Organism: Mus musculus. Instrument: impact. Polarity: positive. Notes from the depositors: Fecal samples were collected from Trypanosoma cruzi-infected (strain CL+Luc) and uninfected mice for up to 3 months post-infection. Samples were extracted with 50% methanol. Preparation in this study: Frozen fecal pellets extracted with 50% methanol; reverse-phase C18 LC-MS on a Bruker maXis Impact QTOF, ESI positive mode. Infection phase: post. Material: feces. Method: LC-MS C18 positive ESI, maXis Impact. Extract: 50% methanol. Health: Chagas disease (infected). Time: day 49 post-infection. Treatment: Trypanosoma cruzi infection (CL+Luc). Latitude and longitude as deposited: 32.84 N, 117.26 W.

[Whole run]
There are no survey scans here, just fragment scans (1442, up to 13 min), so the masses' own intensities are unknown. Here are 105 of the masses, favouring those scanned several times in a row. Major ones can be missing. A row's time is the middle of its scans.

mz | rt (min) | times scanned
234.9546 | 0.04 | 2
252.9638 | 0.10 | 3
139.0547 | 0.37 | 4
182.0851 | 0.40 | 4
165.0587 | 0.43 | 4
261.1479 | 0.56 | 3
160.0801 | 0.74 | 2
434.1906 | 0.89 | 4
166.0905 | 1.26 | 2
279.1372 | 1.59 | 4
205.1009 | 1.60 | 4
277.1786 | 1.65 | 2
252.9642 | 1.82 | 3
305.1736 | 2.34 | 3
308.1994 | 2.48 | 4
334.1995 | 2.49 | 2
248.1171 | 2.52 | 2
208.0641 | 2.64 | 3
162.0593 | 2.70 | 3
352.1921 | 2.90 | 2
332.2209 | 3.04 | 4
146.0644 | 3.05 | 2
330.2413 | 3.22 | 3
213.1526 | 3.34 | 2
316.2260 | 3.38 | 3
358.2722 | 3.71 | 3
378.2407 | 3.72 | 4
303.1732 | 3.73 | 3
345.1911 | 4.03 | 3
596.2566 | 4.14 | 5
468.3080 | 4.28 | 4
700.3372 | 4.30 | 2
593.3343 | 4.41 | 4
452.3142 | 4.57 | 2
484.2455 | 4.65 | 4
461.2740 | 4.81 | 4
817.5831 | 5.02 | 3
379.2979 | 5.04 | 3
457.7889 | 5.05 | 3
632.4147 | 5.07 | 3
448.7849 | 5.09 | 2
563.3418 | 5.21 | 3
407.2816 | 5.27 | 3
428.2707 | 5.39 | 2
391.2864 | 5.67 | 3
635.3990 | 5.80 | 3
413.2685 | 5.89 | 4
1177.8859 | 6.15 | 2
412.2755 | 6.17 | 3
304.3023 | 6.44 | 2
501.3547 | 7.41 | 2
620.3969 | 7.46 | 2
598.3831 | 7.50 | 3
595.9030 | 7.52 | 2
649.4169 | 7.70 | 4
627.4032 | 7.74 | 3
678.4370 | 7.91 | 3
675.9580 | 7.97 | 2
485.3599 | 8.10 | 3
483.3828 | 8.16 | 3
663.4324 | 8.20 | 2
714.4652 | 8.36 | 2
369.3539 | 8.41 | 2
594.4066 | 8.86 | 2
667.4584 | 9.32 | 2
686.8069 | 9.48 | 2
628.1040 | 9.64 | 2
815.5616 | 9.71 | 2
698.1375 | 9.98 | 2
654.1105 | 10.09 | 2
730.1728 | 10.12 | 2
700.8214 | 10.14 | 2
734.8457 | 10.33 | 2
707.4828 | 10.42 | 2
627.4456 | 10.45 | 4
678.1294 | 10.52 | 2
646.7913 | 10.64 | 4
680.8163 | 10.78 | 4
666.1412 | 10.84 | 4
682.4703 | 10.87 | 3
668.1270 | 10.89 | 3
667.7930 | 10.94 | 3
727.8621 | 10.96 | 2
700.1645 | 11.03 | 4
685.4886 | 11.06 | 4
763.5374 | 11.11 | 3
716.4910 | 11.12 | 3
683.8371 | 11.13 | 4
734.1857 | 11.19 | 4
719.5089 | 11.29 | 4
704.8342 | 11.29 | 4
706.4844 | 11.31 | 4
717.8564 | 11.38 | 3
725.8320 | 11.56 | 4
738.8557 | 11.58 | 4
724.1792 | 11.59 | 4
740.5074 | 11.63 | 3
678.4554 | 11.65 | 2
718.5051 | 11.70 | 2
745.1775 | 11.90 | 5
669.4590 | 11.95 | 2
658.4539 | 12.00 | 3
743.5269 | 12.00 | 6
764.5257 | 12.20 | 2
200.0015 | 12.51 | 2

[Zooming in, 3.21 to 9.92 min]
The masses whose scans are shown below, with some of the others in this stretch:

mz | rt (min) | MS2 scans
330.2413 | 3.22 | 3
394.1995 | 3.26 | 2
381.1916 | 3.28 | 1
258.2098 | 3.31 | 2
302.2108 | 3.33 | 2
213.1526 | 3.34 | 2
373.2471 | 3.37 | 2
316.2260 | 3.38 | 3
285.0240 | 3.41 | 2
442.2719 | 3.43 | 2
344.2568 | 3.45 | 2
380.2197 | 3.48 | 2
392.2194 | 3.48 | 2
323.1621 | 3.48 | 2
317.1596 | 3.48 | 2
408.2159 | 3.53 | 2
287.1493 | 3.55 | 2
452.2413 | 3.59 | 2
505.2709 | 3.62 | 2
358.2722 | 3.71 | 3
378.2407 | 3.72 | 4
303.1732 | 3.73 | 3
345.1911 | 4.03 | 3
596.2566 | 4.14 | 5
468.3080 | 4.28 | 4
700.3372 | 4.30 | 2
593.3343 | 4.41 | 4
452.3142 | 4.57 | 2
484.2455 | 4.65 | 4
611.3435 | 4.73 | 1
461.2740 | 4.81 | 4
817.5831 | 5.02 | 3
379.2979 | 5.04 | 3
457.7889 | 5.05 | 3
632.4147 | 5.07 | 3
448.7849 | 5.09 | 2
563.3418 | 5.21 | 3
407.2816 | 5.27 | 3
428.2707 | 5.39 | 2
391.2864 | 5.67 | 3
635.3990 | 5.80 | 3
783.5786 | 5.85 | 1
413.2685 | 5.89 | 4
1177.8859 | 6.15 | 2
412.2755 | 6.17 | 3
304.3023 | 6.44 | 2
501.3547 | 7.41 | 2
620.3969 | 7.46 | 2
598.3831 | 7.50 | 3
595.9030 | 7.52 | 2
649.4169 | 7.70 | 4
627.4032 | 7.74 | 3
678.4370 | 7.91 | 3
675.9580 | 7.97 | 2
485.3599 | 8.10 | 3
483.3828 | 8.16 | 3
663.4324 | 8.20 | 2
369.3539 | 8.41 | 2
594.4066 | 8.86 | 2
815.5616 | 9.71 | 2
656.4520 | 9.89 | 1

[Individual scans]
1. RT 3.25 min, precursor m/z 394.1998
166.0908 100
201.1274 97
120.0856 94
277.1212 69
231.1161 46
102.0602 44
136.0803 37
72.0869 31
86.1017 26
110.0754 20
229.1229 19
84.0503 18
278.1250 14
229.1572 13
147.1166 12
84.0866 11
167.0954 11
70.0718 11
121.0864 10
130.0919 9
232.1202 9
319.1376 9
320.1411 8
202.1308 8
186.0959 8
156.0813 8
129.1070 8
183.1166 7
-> The ion is C19H28N3O6+.

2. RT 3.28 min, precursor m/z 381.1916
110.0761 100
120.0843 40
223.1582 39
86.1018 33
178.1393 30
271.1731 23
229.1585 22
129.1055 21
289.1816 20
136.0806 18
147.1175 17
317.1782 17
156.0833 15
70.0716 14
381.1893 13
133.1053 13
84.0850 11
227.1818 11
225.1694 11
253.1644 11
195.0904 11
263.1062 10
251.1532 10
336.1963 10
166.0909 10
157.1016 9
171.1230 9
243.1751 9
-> Mass differences fit CH2O2 + H2O to 317.1782. Fragments with one fitting formula: 156.0833 C11H10N+.

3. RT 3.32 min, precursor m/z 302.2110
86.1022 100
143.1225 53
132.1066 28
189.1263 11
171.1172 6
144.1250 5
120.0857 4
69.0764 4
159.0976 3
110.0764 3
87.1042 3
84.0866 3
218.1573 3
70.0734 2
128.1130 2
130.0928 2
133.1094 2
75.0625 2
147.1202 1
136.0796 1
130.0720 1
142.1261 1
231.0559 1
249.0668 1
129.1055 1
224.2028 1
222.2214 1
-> Likely formula C14H27N3O4 ([M+H]+, ion C14H28N3O4+). Much of the strong signal is not assigned to this ion.

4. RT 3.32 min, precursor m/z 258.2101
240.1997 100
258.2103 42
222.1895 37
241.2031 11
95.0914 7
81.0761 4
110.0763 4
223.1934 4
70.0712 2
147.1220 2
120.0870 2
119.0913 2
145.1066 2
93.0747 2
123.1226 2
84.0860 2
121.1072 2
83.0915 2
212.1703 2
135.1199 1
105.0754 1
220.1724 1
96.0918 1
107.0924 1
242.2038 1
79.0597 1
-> Mass differences fit H2O to 240.1997, 2 H2O to 222.1895.

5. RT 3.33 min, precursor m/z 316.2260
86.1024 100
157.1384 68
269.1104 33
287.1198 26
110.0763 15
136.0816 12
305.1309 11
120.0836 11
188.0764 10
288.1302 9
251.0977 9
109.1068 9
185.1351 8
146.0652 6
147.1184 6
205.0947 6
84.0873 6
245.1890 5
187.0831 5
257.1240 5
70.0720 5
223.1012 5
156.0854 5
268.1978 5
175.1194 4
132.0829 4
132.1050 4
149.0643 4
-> Ion formula probably C15H30N3O4+. A better scan would help confirm this. Much of the strong signal is not assigned to this ion.

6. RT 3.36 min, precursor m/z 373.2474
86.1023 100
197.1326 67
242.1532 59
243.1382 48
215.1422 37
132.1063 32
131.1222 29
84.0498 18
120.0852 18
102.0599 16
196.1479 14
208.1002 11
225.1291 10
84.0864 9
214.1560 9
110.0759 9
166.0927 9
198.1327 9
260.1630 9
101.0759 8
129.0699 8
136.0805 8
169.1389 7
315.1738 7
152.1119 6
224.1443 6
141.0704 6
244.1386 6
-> Likely formula C17H32N4O5 ([M+H]+, ion C17H33N4O5+).

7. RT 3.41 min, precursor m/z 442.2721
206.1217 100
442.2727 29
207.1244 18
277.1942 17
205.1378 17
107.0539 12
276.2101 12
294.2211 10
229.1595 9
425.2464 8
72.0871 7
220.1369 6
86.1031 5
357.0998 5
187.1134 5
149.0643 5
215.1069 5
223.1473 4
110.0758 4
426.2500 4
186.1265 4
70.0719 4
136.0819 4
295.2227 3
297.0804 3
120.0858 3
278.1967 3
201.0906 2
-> Ion formula probably C25H36N3O4+. A better scan would help confirm this. Much of the strong signal is not assigned to this ion.

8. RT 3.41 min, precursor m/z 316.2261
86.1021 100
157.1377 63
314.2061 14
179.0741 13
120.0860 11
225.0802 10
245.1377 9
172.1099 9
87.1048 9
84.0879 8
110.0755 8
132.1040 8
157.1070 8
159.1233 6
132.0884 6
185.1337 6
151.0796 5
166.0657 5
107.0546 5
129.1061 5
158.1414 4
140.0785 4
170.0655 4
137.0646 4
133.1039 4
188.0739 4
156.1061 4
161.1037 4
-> Ion formula probably C15H30N3O4+. Much of the strong signal is not assigned to this ion.

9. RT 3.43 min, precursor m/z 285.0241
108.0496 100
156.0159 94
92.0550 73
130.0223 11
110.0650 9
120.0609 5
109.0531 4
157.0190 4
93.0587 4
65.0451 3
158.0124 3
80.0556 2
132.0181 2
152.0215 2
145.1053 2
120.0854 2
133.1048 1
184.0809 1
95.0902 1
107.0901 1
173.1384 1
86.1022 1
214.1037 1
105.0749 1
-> Ion formula probably C10H10ClN4O2S+. A better scan would help confirm this. Much of the strong signal is not assigned to this ion.

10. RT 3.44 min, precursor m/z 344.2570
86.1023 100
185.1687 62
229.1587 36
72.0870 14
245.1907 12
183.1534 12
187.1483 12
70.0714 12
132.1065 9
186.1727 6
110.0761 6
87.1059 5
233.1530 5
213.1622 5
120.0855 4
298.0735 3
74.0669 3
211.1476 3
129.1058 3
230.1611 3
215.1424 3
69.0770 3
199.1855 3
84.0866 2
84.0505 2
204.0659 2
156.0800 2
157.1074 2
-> Ion formula probably C17H34N3O4+. A better scan would help confirm this. Much of the strong signal is not assigned to this ion.

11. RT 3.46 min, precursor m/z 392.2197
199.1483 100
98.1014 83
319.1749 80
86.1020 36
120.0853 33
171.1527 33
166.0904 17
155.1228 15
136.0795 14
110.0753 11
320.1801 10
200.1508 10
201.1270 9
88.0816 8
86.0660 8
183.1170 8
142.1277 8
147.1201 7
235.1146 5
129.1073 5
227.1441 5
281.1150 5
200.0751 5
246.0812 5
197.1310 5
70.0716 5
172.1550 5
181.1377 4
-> Ion formula probably C20H30N3O5+. A better scan would help confirm this.

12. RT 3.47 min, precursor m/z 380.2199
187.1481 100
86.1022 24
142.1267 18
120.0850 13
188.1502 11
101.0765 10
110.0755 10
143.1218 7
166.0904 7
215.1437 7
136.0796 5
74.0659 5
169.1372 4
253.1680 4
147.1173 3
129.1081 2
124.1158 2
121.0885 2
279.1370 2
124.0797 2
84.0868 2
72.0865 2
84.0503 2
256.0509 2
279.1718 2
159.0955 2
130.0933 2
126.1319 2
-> The ion is C19H30N3O5+. A better scan would help confirm this.

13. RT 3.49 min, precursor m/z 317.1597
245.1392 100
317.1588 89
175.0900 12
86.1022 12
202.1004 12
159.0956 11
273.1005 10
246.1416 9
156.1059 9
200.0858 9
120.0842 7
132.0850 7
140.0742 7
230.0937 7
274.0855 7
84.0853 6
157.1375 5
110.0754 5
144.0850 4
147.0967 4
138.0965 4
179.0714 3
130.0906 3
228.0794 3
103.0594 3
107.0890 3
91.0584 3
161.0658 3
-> Tentative formulas, best first: C15H25O7+ 0.09.

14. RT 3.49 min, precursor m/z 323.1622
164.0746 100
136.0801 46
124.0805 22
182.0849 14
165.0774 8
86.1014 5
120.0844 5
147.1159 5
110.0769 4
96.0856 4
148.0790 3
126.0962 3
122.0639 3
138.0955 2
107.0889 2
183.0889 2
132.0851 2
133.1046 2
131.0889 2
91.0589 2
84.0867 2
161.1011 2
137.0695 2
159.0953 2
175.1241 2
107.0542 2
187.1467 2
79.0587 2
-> Ion formula probably C16H23N2O5+. Much of the strong signal is not assigned to this ion.

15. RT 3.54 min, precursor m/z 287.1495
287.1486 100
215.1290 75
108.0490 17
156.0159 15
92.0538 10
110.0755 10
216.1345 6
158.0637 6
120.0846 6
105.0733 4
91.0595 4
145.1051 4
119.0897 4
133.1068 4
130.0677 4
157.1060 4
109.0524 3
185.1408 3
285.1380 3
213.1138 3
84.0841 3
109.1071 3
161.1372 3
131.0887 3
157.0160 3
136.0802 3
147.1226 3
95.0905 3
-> Likely formula C12H24O6 ([M+Na]+, ion C12H24NaO6+). Class: Carboxylic acids and derivatives. A better scan would help confirm this.
Structure candidates for C12H24O6 [M+Na]+, most likely first: 39% 3-[2-[2-(2-propoxyethoxy)ethoxy]ethoxy]propanoic acid, CCCOCCOCCOCCOCCC(=O)O; 61% something else

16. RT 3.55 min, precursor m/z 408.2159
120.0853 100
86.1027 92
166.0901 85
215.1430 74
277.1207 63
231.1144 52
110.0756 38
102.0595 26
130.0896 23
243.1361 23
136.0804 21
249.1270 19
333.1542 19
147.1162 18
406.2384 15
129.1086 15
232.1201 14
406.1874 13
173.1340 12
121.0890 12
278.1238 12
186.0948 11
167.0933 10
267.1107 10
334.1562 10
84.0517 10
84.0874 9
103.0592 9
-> Likely formula C20H29N3O6 ([M+H]+, ion C20H30N3O6+).

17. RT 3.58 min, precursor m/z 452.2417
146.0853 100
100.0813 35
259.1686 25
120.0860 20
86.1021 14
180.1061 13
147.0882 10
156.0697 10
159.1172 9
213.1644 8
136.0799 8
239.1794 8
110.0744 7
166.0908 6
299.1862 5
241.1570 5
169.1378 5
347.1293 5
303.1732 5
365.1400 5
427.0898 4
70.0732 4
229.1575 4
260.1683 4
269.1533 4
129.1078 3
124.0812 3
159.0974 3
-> Likely formula C22H33N3O7 ([M+H]+, ion C22H34N3O7+). Class: Carboxylic acids and derivatives.
Peak formulas, by exact mass: 146.0853: C9H10N2+•; 213.1644: C16H21+; 239.1794: C13H23N2O2+; 241.1570: C12H21N2O3+; 259.1686: C12H23N2O4+; 303.1732: C17H23N2O3+; 365.1400: C17H21N2O7+ loss of C5H13N

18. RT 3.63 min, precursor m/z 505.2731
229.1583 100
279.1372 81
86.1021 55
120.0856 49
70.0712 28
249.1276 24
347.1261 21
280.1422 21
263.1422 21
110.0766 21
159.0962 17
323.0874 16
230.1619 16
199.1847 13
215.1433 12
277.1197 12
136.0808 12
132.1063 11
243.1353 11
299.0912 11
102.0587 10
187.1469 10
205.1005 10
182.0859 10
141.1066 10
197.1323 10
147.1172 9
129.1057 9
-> Not annotated.

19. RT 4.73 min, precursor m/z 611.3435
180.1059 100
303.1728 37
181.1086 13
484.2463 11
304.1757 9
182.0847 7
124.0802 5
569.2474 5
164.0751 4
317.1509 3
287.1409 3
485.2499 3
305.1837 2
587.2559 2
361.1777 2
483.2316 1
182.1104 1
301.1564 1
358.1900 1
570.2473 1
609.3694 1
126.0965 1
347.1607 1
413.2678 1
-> Likely formula C33H46N4O7 ([M+H]+, ion C33H47N4O7+).

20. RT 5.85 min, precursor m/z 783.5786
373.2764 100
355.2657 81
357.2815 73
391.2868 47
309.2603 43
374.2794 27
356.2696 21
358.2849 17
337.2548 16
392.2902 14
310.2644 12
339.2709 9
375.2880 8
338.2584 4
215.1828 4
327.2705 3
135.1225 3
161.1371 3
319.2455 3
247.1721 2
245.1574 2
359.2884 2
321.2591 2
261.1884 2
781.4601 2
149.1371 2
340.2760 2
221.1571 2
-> Ion formula probably C48H79O8+.
Peak formulas, by exact mass: 309.2603: C23H33+; 337.2548: C24H33O+; 339.2709: C24H35O+; 355.2657: C24H35O2+; 357.2815: C24H37O2+; 373.2764: C24H37O3+; 391.2868: C24H39O4+
Structure candidates for C48H78O8 [M+H]+, most likely first: 29% CC(CCC(=O)OC1CCC2(C)C(C1)CC(O)C1C2CC(O)C2(C)C(C(C)CCC(=O)O)CCC12)C1CCC2C3CCC4CC(O)CCC4(C)C3CC(O)C12C; 14% CC(CCC(=O)O)C1CCC2C3C(O)CC4CC(OC(=O)CCC(C)C5CCC6C7C(O)CC8CC(O)CCC8(C)C7CC(O)C56C)CCC4(C)C3CCC12C; 4% CC(CCC(=O)OC1CCC2(C)C(C1)CC(O)C1C2CC(O)C2(C)C(C(C)CCC(=O)O)CCC12)C1CCC2C3C(O)CC4CC(O)CCC4(C)C3CCC12C; 53% something else

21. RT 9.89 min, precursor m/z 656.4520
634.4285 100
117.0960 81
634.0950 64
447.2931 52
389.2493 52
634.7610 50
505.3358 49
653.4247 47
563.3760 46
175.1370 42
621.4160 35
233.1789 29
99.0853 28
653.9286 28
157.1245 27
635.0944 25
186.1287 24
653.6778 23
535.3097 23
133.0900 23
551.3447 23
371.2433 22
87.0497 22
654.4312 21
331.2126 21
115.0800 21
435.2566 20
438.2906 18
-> Mass differences fit H2O + NH3 to 621.4160. Fragments with one fitting formula: 157.1245 C9H17O2+.

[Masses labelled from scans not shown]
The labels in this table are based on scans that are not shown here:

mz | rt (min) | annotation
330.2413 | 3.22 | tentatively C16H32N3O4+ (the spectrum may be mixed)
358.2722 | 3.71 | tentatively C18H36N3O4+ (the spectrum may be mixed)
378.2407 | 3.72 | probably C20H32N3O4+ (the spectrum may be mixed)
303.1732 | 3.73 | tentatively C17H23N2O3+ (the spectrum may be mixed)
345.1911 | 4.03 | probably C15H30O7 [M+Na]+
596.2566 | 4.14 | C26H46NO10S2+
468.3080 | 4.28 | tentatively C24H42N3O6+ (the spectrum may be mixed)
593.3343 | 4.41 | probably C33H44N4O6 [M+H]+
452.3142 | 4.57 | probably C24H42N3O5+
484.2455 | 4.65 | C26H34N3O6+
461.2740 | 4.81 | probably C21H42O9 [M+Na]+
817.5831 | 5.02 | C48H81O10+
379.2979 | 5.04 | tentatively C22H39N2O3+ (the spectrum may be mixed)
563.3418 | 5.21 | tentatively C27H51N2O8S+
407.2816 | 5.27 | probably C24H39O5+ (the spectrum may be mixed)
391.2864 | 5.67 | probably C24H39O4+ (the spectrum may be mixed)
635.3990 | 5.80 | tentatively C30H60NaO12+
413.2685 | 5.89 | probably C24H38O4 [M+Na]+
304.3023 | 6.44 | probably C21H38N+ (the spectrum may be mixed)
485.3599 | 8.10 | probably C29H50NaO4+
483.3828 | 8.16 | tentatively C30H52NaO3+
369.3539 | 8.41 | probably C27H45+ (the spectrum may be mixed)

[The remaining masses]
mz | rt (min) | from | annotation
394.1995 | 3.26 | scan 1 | probably C19H28N3O6+
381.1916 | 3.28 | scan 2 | unassigned
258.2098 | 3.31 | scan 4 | unassigned
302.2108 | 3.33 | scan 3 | probably C14H27N3O4 [M+H]+ (the spectrum may be mixed)
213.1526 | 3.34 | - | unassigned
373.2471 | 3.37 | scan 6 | probably C17H32N4O5 [M+H]+
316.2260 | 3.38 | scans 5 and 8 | tentatively C15H30N3O4+ (the spectrum may be mixed)
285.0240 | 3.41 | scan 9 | tentatively C10H10ClN4O2S+ (the spectrum may be mixed)
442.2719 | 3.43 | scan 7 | tentatively C25H36N3O4+ (the spectrum may be mixed)
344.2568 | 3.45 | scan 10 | tentatively C17H34N3O4+ (the spectrum may be mixed)
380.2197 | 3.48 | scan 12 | probably C19H30N3O5+
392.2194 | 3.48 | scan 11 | tentatively C20H30N3O5+
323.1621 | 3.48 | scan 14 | tentatively C16H23N2O5+ (the spectrum may be mixed)
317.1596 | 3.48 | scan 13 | unassigned
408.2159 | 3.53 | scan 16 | probably C20H29N3O6 [M+H]+
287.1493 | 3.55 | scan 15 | probably C12H24O6 [M+Na]+
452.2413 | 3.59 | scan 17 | probably C22H33N3O7 [M+H]+
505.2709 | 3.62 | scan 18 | unassigned
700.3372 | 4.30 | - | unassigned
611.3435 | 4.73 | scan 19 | probably C33H46N4O7 [M+H]+
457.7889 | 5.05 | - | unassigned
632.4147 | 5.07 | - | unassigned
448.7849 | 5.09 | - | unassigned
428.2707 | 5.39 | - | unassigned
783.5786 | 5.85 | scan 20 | tentatively C48H79O8+
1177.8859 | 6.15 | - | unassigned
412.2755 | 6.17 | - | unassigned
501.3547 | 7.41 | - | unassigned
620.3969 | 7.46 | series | probably a PEG-type polymer or detergent, one of a series with steps of C2H4O
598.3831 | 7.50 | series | probably a PEG-type polymer or detergent, one of a series with steps of C2H4O
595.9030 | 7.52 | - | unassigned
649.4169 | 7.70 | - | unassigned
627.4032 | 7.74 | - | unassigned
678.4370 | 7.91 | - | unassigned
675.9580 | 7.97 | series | probably a PEG-type polymer or detergent, one of a series with steps of C2H4O
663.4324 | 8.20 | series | probably a PEG-type polymer or detergent, one of a series with steps of C2H4O
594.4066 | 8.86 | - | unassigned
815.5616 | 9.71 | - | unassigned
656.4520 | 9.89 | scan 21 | unassigned